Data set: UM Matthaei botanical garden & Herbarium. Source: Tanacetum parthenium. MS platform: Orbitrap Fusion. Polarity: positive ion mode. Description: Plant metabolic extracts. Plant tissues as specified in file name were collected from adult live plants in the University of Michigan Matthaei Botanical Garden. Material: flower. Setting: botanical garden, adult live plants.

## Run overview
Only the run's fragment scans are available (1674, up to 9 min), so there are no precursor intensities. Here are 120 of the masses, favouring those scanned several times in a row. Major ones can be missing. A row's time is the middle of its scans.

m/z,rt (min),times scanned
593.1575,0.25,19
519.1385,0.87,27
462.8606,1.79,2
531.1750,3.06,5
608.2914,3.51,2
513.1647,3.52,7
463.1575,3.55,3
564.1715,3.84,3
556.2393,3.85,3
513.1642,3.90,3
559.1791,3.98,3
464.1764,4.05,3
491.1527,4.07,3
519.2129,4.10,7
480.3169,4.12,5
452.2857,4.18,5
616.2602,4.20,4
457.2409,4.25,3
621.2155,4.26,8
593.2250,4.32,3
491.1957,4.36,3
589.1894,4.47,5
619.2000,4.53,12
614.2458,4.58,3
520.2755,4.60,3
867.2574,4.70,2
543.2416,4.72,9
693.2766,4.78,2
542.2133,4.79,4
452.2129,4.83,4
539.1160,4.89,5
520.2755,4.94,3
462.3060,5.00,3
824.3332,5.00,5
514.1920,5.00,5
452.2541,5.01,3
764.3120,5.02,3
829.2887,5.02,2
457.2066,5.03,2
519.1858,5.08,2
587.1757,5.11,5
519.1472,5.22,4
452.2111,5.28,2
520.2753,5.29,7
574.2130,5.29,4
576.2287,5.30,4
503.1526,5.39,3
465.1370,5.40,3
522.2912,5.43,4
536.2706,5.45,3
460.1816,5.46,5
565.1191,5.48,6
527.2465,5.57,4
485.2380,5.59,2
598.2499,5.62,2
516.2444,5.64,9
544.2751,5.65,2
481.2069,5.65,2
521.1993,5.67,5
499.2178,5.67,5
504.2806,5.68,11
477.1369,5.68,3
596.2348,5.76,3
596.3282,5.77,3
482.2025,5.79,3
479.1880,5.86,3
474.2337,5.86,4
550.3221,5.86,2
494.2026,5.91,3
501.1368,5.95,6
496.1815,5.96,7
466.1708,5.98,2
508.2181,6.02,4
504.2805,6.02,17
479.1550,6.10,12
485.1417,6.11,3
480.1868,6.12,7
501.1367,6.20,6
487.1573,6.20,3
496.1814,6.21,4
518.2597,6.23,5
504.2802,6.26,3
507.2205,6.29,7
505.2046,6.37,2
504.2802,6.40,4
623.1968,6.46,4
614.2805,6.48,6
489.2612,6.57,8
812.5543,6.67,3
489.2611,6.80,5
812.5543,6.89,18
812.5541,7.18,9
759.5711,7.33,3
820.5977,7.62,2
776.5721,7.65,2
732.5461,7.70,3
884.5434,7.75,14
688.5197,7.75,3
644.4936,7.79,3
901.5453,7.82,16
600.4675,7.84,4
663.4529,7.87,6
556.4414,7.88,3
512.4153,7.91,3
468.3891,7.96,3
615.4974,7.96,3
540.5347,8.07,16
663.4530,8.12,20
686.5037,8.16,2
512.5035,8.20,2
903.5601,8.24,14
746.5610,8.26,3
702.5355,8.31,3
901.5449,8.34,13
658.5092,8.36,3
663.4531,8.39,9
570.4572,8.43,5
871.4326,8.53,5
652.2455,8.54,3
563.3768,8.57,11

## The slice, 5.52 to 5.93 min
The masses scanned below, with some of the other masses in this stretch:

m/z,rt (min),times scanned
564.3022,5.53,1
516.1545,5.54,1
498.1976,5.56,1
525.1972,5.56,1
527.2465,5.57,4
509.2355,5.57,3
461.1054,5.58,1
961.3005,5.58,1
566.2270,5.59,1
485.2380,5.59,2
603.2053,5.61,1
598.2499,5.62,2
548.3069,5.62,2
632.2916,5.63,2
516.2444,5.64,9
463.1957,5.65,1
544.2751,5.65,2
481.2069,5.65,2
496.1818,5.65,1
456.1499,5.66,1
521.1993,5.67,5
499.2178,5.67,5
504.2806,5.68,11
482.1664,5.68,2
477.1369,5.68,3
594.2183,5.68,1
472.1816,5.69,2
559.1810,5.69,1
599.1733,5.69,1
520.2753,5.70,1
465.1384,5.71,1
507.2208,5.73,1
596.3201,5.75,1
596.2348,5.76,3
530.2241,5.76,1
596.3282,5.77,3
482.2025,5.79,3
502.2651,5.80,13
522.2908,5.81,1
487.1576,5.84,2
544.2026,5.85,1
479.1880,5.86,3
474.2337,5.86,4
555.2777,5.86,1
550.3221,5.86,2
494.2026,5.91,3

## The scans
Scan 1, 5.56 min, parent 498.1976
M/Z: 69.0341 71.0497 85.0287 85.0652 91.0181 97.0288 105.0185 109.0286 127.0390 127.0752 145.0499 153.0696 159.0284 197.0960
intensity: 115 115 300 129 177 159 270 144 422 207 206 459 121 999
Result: C23H32NO11+; most likely C23H28O11 as [M+NH4]+. No structure assigned. Confidence 0.98.
Peak formulas, by exact mass:
69.0341 C4H5O+
71.0497 C4H7O+
85.0287 C4H5O2+
85.0652 C5H9O+
97.0288 C5H5O2+
105.0185 C3H5O4+
109.0286 C6H5O2+
127.0390 C6H7O3+
127.0752 C7H11O2+
145.0499 C6H9O4+
153.0696 C12H9+
159.0284 C6H7O5+
197.0960 C14H13O+

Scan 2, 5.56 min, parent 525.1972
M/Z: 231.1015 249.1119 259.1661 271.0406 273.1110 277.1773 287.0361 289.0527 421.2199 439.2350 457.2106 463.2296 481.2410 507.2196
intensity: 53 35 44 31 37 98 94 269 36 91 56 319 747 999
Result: Best ion formula, uncertain: C23H34NaO12+. This scan alone may not settle the call.

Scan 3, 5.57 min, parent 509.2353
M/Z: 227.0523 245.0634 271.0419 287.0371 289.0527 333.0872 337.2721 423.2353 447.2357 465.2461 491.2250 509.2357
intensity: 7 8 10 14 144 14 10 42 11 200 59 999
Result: C24H38NaO10+; most likely C24H38O10 as [M+Na]+. No structure assigned. Confidence 0.98.
Peak formulas, by exact mass:
245.0634 C8H14NaO7+
271.0419 C9H12NaO8+
287.0371 C9H12NaO9+
289.0527 C9H14NaO9+
423.2353 C21H36NaO7+ (loss of C3H2O3)
447.2357 C23H36NaO7+ (loss of CH2O3)
465.2461 C23H38NaO8+ (loss of CO2)
491.2250 C24H36NaO9+ (loss of H2O)
509.2357 C24H38NaO10+ (precursor)

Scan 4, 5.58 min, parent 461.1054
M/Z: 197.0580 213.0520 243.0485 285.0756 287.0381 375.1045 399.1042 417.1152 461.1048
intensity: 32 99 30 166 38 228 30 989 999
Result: C20H22NaO11+; most likely C20H22O11 as [M+Na]+. No structure assigned. Confidence 0.96.
Peak formulas, by exact mass:
213.0520 C11H10NaO3+
285.0756 C16H13O5+
375.1045 C17H20NaO8+ (loss of C3H2O3)
417.1152 C19H22NaO9+ (loss of CO2)
461.1048 C20H22NaO11+ (precursor)

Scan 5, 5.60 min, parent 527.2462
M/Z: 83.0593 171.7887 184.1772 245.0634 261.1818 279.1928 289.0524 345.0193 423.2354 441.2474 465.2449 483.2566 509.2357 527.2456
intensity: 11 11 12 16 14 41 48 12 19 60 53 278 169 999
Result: C24H40NaO11+; most likely C24H40O11 as [M+Na]+. No structure assigned. Confidence 0.74.
Peak formulas, by exact mass:
245.0634 C8H14NaO7+
261.1818 C15H26NaO2+
279.1928 C15H28NaO3+
289.0524 C9H14NaO9+
423.2354 C21H36NaO7+
441.2474 C21H38NaO8+ (loss of C3H2O3)
465.2449 C23H38NaO8+ (loss of CH2O3)
483.2566 C23H40NaO9+ (loss of CO2)
509.2357 C24H38NaO10+ (loss of H2O)
527.2456 C24H40NaO11+ (precursor)

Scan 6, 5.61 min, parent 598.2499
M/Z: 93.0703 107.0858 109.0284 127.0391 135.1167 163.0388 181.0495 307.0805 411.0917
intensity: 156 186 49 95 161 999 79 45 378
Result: C28H40NO13+; most likely C28H36O13 as [M+NH4]+. No structure assigned. Confidence 0.99.
Peak formulas, by exact mass:
93.0703 C7H9+
107.0858 C8H11+
109.0284 C6H5O2+
127.0391 C6H7O3+
135.1167 C10H15+
163.0388 C9H7O3+
181.0495 C9H9O4+
307.0805 C15H15O7+
411.0917 C18H19O11+

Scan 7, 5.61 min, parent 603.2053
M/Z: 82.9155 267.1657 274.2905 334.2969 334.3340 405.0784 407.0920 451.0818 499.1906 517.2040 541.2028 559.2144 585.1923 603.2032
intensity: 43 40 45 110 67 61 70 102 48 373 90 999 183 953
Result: Appears at about the same time as scan 6, and together they fit one molecule, C28H36O13, as [M+NH4]+ there and [M+Na]+ here. The ion is then C28H36NaO13+.
Peak formulas, by exact mass:
405.0784 C17H18NaO10+
517.2040 C25H34NaO10+ (loss of C3H2O3)
541.2028 C27H34NaO10+ (loss of CH2O3)
559.2144 C27H36NaO11+ (loss of CO2)
585.1923 C28H34NaO12+ (loss of H2O)
603.2032 C28H36NaO13+ (precursor)

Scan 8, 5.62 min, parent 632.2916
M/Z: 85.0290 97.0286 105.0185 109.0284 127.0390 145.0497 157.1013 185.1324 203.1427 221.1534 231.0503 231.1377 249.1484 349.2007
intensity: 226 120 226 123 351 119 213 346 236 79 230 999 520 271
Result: C29H46NO14+; most likely C29H42O14 as [M+NH4]+. No structure assigned. Confidence 0.99. Class: Prenol lipids.
Peak formulas, by exact mass:
85.0290 C4H5O2+
97.0286 C5H5O2+
105.0185 C3H5O4+
109.0284 C6H5O2+
127.0390 C6H7O3+
145.0497 C6H9O4+
157.1013 C12H13+
185.1324 C14H17+
203.1427 C14H19O+
221.1534 C14H21O2+
231.0503 C9H11O7+
231.1377 C15H19O2+
249.1484 C15H21O3+
349.2007 C20H29O5+

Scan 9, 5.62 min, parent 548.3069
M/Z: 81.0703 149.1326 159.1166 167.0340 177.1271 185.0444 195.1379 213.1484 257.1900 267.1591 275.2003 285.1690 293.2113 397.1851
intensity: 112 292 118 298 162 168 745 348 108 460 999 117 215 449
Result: C26H46NO11+; most likely C26H42O11 as [M+NH4]+. No structure assigned. Confidence 0.84.
Peak formulas, by exact mass:
81.0703 C6H9+
149.1326 C11H17+
159.1166 C12H15+
167.0340 C8H7O4+
177.1271 C12H17O+
185.0444 C8H9O5+
195.1379 C12H19O2+
213.1484 C12H21O3+
257.1900 C18H25O+
267.1591 C15H23O4+
275.2003 C18H27O2+
285.1690 C15H25O5+
293.2113 C18H29O3+

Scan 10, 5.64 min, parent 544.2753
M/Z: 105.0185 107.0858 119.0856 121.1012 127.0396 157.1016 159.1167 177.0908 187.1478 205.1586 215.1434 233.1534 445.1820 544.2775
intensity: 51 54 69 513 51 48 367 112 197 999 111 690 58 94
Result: C26H42NO11+; most likely C26H38O11 as [M+NH4]+. No structure assigned. Confidence 0.86.
Peak formulas, by exact mass:
105.0185 C3H5O4+
107.0858 C8H11+
119.0856 C9H11+
121.1012 C9H13+
127.0396 C6H7O3+
157.1016 C12H13+
159.1167 C12H15+
177.0908 C11H13O2+
187.1478 C14H19+
205.1586 C14H21O+
215.1434 C15H19O+
233.1534 C15H21O2+
544.2775 C26H42NO11+ (precursor)

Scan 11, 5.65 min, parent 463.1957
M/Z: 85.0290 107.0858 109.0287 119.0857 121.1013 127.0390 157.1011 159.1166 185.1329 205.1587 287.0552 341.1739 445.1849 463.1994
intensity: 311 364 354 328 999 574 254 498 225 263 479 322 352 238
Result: Best ion formula, uncertain: C24H31O9+. Confidence 0.74.
Peak formulas, by exact mass:
85.0290 C4H5O2+
107.0858 C8H11+
109.0287 C6H5O2+
119.0857 C9H11+
121.1013 C9H13+
127.0390 C6H7O3+
157.1011 C12H13+
159.1166 C12H15+
185.1329 C14H17+
205.1587 C14H21O+
287.0552 C15H11O6+
341.1739 C21H25O4+
445.1849 C24H29O8+ (loss of H2O)
463.1994 C24H31O9+ (precursor)

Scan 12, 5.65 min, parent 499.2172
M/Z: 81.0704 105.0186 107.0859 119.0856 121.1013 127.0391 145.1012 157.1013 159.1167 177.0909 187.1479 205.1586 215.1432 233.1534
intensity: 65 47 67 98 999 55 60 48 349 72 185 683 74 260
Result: Ion formula C24H35O11+; adduct and structure open. Confidence 0.93.
Peak formulas, by exact mass:
81.0704 C6H9+
105.0186 C3H5O4+
107.0859 C8H11+
119.0856 C9H11+
121.1013 C9H13+
127.0391 C6H7O3+
145.1012 C11H13+
157.1013 C12H13+
159.1167 C12H15+
177.0909 C11H13O2+
187.1479 C14H19+
205.1586 C14H21O+
215.1432 C15H19O+
233.1534 C15H21O2+

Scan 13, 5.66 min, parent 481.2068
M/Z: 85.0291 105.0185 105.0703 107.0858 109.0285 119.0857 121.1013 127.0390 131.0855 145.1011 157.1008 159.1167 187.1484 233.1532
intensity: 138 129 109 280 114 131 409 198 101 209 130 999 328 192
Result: Ion formula C24H33O10+; adduct and structure open. Confidence 0.99.
Peak formulas, by exact mass:
85.0291 C4H5O2+
105.0185 C3H5O4+
105.0703 C8H9+
107.0858 C8H11+
109.0285 C6H5O2+
119.0857 C9H11+
121.1013 C9H13+
127.0390 C6H7O3+
131.0855 C10H11+
145.1011 C11H13+
157.1008 C12H13+
159.1167 C12H15+
187.1484 C14H19+
233.1532 C15H21O2+

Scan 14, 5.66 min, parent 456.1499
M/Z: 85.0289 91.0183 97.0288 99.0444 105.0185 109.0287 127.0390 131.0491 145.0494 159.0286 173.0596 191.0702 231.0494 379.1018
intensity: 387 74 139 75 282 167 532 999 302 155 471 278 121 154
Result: C20H26NO11+; most likely C20H22O11 as [M+NH4]+. No structure assigned. Confidence 0.84.
Peak formulas, by exact mass:
85.0289 C4H5O2+
97.0288 C5H5O2+
99.0444 C5H7O2+
105.0185 C3H5O4+
109.0287 C6H5O2+
127.0390 C6H7O3+
131.0491 C9H7O+
145.0494 C6H9O4+
159.0286 C6H7O5+
173.0596 C11H9O2+
191.0702 C11H11O3+
231.0494 C9H11O7+
379.1018 C18H19O9+ (loss of C2H7NO2)

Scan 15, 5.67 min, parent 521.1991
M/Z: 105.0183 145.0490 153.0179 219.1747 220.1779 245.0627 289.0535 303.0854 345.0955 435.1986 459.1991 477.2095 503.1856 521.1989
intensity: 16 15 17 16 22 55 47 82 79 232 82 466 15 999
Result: C24H34NaO11+; most likely C24H34O11 as [M+Na]+. No structure assigned. Confidence 0.92.
Peak formulas, by exact mass:
245.0627 C8H14NaO7+
289.0535 C9H14NaO9+
345.0955 C16H18NaO7+
435.1986 C21H32NaO8+ (loss of C3H2O3)
459.1991 C23H32NaO8+ (loss of CH2O3)
477.2095 C23H34NaO9+ (loss of CO2)
521.1989 C24H34NaO11+ (precursor)

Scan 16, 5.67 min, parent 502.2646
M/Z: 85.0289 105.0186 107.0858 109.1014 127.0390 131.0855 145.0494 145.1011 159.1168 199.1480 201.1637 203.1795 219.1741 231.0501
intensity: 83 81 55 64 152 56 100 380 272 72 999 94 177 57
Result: C24H40NO10+; most likely C24H36O10 as [M+NH4]+. No structure assigned. Confidence 0.98. Class: Prenol lipids.
Peak formulas, by exact mass:
85.0289 C4H5O2+
105.0186 C3H5O4+
107.0858 C8H11+
109.1014 C8H13+
127.0390 C6H7O3+
131.0855 C10H11+
145.0494 C6H9O4+
145.1011 C11H13+
159.1168 C12H15+
199.1480 C15H19+
201.1637 C15H21+
203.1795 C15H23+
219.1741 C15H23O+
231.0501 C9H11O7+

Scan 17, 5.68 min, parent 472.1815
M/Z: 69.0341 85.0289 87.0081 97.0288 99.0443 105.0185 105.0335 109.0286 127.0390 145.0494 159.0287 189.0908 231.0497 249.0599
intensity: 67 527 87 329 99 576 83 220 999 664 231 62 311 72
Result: C21H30NO11+; most likely C21H26O11 as [M+NH4]+. No structure assigned. Confidence 0.99.
Peak formulas, by exact mass:
69.0341 C4H5O+
85.0289 C4H5O2+
87.0081 C3H3O3+
97.0288 C5H5O2+
99.0443 C5H7O2+
105.0185 C3H5O4+
105.0335 C7H5O+
109.0286 C6H5O2+
127.0390 C6H7O3+
145.0494 C6H9O4+
159.0287 C6H7O5+
189.0908 C12H13O2+
231.0497 C9H11O7+
249.0599 C9H13O8+

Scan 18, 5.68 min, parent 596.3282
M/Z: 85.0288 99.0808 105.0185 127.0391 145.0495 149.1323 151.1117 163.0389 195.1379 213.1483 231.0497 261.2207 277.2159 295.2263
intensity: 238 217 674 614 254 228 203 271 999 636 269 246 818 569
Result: C27H50NO13+; most likely C27H46O13 as [M+NH4]+. No structure assigned. Confidence 0.92.
Peak formulas, by exact mass:
85.0288 C4H5O2+
99.0808 C6H11O+
105.0185 C3H5O4+
127.0391 C6H7O3+
145.0495 C6H9O4+
149.1323 C11H17+
151.1117 C10H15O+
163.0389 C9H7O3+
195.1379 C12H19O2+
213.1483 C12H21O3+
231.0497 C9H11O7+
261.2207 C18H29O+
277.2159 C18H29O2+
295.2263 C18H31O3+

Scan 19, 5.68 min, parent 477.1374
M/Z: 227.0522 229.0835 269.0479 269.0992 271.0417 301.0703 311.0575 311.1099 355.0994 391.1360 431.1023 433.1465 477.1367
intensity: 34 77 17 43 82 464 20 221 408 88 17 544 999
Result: Elutes with scan 17, and together they fit one molecule, C21H26O11, as [M+NH4]+ there and [M+Na]+ here. The ion is then C21H26NaO11+.
Peak formulas, by exact mass:
227.0522 C8H12NaO6+
229.0835 C12H14NaO3+
269.0992 C11H18NaO6+
271.0417 C9H12NaO8+
301.0703 C16H13O6+
311.1099 C13H20NaO7+
355.0994 C14H20NaO9+
391.1360 C18H24NaO8+ (loss of C3H2O3)
433.1465 C20H26NaO9+ (loss of CO2)
477.1367 C21H26NaO11+ (precursor)
Structure candidates for C21H26O11 [M+Na]+, most likely first:
CC(=CCOC(=O)c1ccccc1)COC1OC(COC(=O)CC(=O)O)C(O)C(O)C1O (in silico), p=0.15
something else, p=0.85

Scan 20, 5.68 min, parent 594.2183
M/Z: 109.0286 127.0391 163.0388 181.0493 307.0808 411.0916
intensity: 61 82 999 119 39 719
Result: Best ion formula, uncertain: C28H36NO13+. Confidence 0.70.
Peak formulas, by exact mass:
109.0286 C6H5O2+
127.0391 C6H7O3+
163.0388 C9H7O3+
181.0493 C9H9O4+
411.0916 C18H19O11+

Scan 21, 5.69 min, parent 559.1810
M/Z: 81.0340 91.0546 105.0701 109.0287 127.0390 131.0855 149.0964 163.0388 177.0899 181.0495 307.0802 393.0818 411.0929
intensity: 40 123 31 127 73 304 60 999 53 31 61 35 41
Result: Best ion formula, uncertain: C28H31O12+. Confidence 0.77.
Peak formulas, by exact mass:
91.0546 C7H7+
109.0287 C6H5O2+
127.0390 C6H7O3+
131.0855 C10H11+
149.0964 C10H13O+
163.0388 C9H7O3+
307.0802 C15H15O7+
411.0929 C18H19O11+

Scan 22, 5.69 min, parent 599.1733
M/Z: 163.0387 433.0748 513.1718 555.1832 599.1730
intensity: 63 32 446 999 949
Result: Best ion formula, uncertain: C28H32NaO13+. Confidence 0.73.
Peak formulas, by exact mass:
163.0387 C9H7O3+
513.1718 C25H30NaO10+ (loss of C3H2O3)
555.1832 C27H32NaO11+ (loss of CO2)
599.1730 C28H32NaO13+ (precursor)

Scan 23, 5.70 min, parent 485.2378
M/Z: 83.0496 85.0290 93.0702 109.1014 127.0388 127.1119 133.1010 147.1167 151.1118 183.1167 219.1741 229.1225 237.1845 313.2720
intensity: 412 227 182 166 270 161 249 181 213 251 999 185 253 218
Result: Best ion formula, uncertain: C24H37O10+. Confidence 0.76.
Peak formulas, by exact mass:
83.0496 C5H7O+
85.0290 C4H5O2+
93.0702 C7H9+
109.1014 C8H13+
127.0388 C6H7O3+
127.1119 C8H15O+
133.1010 C10H13+
147.1167 C11H15+
151.1118 C10H15O+
183.1167 C14H15+
219.1741 C15H23O+
229.1225 C15H17O2+
237.1845 C15H25O2+

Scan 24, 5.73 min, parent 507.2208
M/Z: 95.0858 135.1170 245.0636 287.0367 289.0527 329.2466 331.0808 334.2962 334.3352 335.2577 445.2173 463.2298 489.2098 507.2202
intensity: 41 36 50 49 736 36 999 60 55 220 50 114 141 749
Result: Best ion formula, uncertain: C24H36NaO10+. Confidence 0.54.
Peak formulas, by exact mass:
95.0858 C7H11+
245.0636 C8H14NaO7+
287.0367 C9H12NaO9+
289.0527 C9H14NaO9+
331.0808 C15H16NaO7+
463.2298 C23H36NaO8+ (loss of CO2)
489.2098 C24H34NaO9+ (loss of H2O)
507.2202 C24H36NaO10+ (precursor)

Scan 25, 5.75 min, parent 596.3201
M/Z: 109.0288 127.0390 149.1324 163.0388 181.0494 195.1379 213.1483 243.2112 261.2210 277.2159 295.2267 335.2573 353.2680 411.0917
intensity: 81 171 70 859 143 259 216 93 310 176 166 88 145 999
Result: Small ions: 149.1324 C11H17+, 109.0288 C6H5O2+. Formula candidates: C27H51NO11P+, score 0.21.

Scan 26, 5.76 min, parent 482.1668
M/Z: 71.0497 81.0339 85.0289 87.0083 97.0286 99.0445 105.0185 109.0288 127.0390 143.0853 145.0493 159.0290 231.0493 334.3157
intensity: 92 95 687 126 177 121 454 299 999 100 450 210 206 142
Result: C22H28NO11+; most likely C22H24O11 as [M+NH4]+. No structure assigned. Confidence 0.95.
Peak formulas, by exact mass:
71.0497 C4H7O+
81.0339 C5H5O+
85.0289 C4H5O2+
87.0083 C3H3O3+
97.0286 C5H5O2+
99.0445 C5H7O2+
105.0185 C3H5O4+
109.0288 C6H5O2+
127.0390 C6H7O3+
143.0853 C11H11+
145.0493 C6H9O4+
159.0290 C6H7O5+
231.0493 C9H11O7+

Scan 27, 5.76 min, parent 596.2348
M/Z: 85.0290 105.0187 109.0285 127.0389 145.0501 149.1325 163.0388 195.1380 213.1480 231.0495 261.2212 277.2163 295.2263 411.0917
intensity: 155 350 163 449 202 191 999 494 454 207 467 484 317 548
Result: C28H38NO13+; most likely C28H34O13 as [M+NH4]+. No structure assigned. Confidence 0.93.
Peak formulas, by exact mass:
85.0290 C4H5O2+
105.0187 C3H5O4+
109.0285 C6H5O2+
127.0389 C6H7O3+
145.0501 C6H9O4+
149.1325 C11H17+
163.0388 C9H7O3+
195.1380 C12H19O2+
213.1480 C12H21O3+
231.0495 C9H11O7+
261.2212 C18H29O+
277.2163 C18H29O2+
295.2263 C18H31O3+
411.0917 C18H19O11+

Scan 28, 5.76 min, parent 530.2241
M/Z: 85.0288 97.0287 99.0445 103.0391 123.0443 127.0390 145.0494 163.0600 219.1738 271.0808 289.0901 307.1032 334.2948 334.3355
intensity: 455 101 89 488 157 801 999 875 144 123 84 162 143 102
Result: C24H36NO12+; most likely C24H32O12 as [M+NH4]+. No structure assigned. Confidence 0.97.
Peak formulas, by exact mass:
85.0288 C4H5O2+
97.0287 C5H5O2+
99.0445 C5H7O2+
103.0391 C4H7O3+
123.0443 C7H7O2+
127.0390 C6H7O3+
145.0494 C6H9O4+
163.0600 C6H11O5+
219.1738 C15H23O+
271.0808 C12H15O7+
307.1032 C12H19O9+

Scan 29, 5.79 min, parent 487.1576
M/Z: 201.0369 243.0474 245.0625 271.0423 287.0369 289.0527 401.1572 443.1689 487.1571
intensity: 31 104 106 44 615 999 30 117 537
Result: C23H28NaO10+; most likely C23H28O10 as [M+Na]+. No structure assigned. Confidence 0.98.
Peak formulas, by exact mass:
243.0474 C8H12NaO7+
245.0625 C8H14NaO7+
271.0423 C9H12NaO8+
287.0369 C9H12NaO9+
289.0527 C9H14NaO9+
443.1689 C22H28NaO8+ (loss of CO2)
487.1571 C23H28NaO10+ (precursor)

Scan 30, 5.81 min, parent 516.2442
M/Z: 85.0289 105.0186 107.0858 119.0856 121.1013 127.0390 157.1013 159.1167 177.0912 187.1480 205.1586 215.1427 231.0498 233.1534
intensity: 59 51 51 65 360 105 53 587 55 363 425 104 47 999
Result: Comes out with scan 15, and together they fit one molecule, C24H34O11, as [M+Na]+ there and [M+NH4]+ here. The ion is then C24H38NO11+.
Peak formulas, by exact mass:
85.0289 C4H5O2+
105.0186 C3H5O4+
107.0858 C8H11+
119.0856 C9H11+
121.1013 C9H13+
127.0390 C6H7O3+
157.1013 C12H13+
159.1167 C12H15+
177.0912 C11H13O2+
187.1480 C14H19+
205.1586 C14H21O+
215.1427 C15H19O+
231.0498 C9H11O7+
233.1534 C15H21O2+

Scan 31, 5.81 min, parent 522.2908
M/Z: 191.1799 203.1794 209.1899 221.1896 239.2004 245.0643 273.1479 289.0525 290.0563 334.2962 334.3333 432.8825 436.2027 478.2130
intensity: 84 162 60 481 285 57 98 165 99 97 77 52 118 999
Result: Best ion formula, uncertain: C24H44NO11+.

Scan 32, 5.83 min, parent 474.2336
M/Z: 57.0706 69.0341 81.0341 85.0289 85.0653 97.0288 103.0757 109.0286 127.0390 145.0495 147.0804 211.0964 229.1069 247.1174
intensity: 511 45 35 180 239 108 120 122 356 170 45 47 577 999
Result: Ion formula C22H36NO10+; adduct and structure open. Confidence 0.98.
Peak formulas, by exact mass:
57.0706 C4H9+
69.0341 C4H5O+
85.0289 C4H5O2+
85.0653 C5H9O+
97.0288 C5H5O2+
103.0757 C5H11O2+
109.0286 C6H5O2+
127.0390 C6H7O3+
145.0495 C6H9O4+
147.0804 C10H11O+
211.0964 C11H15O4+
229.1069 C11H17O5+
247.1174 C11H19O6+

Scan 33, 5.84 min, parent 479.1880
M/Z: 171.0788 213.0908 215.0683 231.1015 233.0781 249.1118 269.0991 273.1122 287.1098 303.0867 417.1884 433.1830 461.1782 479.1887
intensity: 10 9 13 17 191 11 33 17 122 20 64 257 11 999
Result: C22H32NaO10+; most likely C22H32O10 as [M+Na]+. No structure assigned. Confidence 0.96.
Peak formulas, by exact mass:
215.0683 C11H12NaO3+
231.1015 C14H15O3+
233.0781 C11H14NaO4+
249.1118 C14H17O4+
269.0991 C11H18NaO6+
273.1122 C16H17O4+
287.1098 C11H20NaO7+
417.1884 C21H30NaO7+ (loss of CH2O3)
433.1830 C21H30NaO8+ (loss of CH2O2)
461.1782 C22H30NaO9+ (loss of H2O)
479.1887 C22H32NaO10+ (precursor)

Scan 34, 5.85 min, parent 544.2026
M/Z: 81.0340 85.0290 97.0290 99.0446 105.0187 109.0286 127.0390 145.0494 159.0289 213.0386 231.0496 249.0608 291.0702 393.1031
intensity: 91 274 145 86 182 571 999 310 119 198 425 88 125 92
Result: Best ion formula, uncertain: C24H34NO13+. Confidence 0.81.
Peak formulas, by exact mass:
81.0340 C5H5O+
85.0290 C4H5O2+
97.0290 C5H5O2+
99.0446 C5H7O2+
105.0187 C3H5O4+
109.0286 C6H5O2+
127.0390 C6H7O3+
145.0494 C6H9O4+
159.0289 C6H7O5+
213.0386 C9H9O6+
231.0496 C9H11O7+
249.0608 C9H13O8+
291.0702 C11H15O9+
393.1031 C15H21O12+

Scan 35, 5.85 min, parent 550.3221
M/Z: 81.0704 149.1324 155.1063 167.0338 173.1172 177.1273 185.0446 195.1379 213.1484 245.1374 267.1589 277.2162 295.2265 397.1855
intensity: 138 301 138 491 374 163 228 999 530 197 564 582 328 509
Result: C26H48NO11+; most likely C26H44O11 as [M+NH4]+. No structure assigned. Confidence 0.83.
Peak formulas, by exact mass:
81.0704 C6H9+
149.1324 C11H17+
155.1063 C9H15O2+
167.0338 C8H7O4+
173.1172 C9H17O3+
177.1273 C12H17O+
185.0446 C8H9O5+
195.1379 C12H19O2+
213.1484 C12H21O3+
245.1374 C12H21O5+
267.1589 C15H23O4+
277.2162 C18H29O2+
295.2265 C18H31O3+

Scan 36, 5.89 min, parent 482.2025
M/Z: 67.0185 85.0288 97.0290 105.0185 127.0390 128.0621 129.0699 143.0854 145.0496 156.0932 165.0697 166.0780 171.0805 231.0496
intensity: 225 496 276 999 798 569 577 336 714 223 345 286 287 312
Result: Elutes with scan 29, and the two masses fit one molecule, C23H28O10, as [M+Na]+ there and [M+NH4]+ here. So this ion is probably C23H32NO10+.
Peak formulas, by exact mass:
67.0185 C4H3O+
85.0288 C4H5O2+
97.0290 C5H5O2+
105.0185 C3H5O4+
127.0390 C6H7O3+
128.0621 C10H8+•
129.0699 C10H9+
143.0854 C11H11+
145.0496 C6H9O4+
156.0932 C12H12+•
165.0697 C13H9+
166.0780 C13H10+•
171.0805 C12H11O+
231.0496 C9H11O7+

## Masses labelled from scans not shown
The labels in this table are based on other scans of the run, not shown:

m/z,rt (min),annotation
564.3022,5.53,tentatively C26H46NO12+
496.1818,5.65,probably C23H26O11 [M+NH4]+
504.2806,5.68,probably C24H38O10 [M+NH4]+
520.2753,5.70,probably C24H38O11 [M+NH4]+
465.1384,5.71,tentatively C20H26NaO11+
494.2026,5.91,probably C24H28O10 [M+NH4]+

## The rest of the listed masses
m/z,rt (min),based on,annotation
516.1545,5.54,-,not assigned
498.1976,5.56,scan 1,probably C23H28O11 [M+NH4]+
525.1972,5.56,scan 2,tentatively C23H34NaO12+
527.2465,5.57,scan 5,probably C24H40O11 [M+Na]+
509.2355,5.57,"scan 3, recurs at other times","probably C24H38O10 [M+Na]+ (perhaps background, or a peak's tail)"
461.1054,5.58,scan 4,probably C20H22O11 [M+Na]+
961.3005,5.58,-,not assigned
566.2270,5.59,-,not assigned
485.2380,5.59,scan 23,tentatively C24H37O10+
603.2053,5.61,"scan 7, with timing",probably [M+Na]+ of the molecule that gives 598.2499 (C28H36O13)
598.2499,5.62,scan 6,probably C28H36O13 [M+NH4]+
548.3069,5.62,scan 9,probably C26H42O11 [M+NH4]+
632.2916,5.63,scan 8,probably C29H42O14 [M+NH4]+
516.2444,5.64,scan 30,probably C24H34O11 [M+NH4]+
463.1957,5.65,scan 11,tentatively C24H31O9+
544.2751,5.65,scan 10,probably C26H38O11 [M+NH4]+
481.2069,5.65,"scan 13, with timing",probably [M+H-H2O]+ of the molecule that gives 516.2444 (C24H34O11)
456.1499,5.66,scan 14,probably C20H22O11 [M+NH4]+
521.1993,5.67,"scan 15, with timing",probably [M+Na]+ of the molecule that gives 516.2444 (C24H34O11)
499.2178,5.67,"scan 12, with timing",probably [M+H]+ of the molecule that gives 516.2444 (C24H34O11)
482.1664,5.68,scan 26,probably C22H24O11 [M+NH4]+
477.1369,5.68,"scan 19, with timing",probably [M+Na]+ of the molecule that gives 472.1816 (C21H26O11)
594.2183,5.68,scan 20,tentatively C28H36NO13+
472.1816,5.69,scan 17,probably C21H26O11 [M+NH4]+
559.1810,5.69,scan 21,tentatively C28H31O12+
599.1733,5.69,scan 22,tentatively C28H32NaO13+
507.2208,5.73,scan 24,tentatively C24H36NaO10+
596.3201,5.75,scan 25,not assigned
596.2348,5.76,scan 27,probably C28H34O13 [M+NH4]+
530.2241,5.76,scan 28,probably C24H32O12 [M+NH4]+
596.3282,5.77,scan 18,probably C27H46O13 [M+NH4]+
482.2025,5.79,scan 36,probably C23H28O10 [M+NH4]+
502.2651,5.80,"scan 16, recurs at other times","probably C24H36O10 [M+NH4]+ (perhaps background, or a peak's tail)"
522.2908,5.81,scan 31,tentatively C24H44NO11+
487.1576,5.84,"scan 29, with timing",probably [M+Na]+ of the molecule that gives 482.2025 (C23H28O10)
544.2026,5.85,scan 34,tentatively C24H34NO13+
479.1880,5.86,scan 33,probably C22H32O10 [M+Na]+
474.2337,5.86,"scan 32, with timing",probably [M+NH4]+ of the molecule that gives 479.1880 (C22H32O10)
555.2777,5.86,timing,probably [M+Na]+ of the molecule that gives 550.3221 (C26H44O11)
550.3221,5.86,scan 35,probably C26H44O11 [M+NH4]+

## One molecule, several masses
- At 5.62 min, 2 masses probably come from one molecule, C28H36O13: 598.2499 [M+NH4]+ and 603.2053 [M+Na]+.
- At 5.64 min, 4 masses probably come from one molecule, C24H34O11: 516.2444 [M+NH4]+, 499.2178 [M+H]+, 521.1993 [M+Na]+ and 481.2069 [M+H-H2O]+.
- At 5.69 min, 2 masses probably come from one molecule, C21H26O11: 472.1816 [M+NH4]+ and 477.1369 [M+Na]+.
- At 5.79 min, 2 masses probably come from one molecule, C23H28O10: 482.2025 [M+NH4]+ and 487.1576 [M+Na]+.
- At 5.86 min, 2 masses probably come from one molecule, C22H32O10: 479.1880 [M+Na]+ and 474.2337 [M+NH4]+.
- At 5.86 min, 2 masses probably come from one molecule, C26H44O11: 550.3221 [M+NH4]+ and 555.2777 [M+Na]+.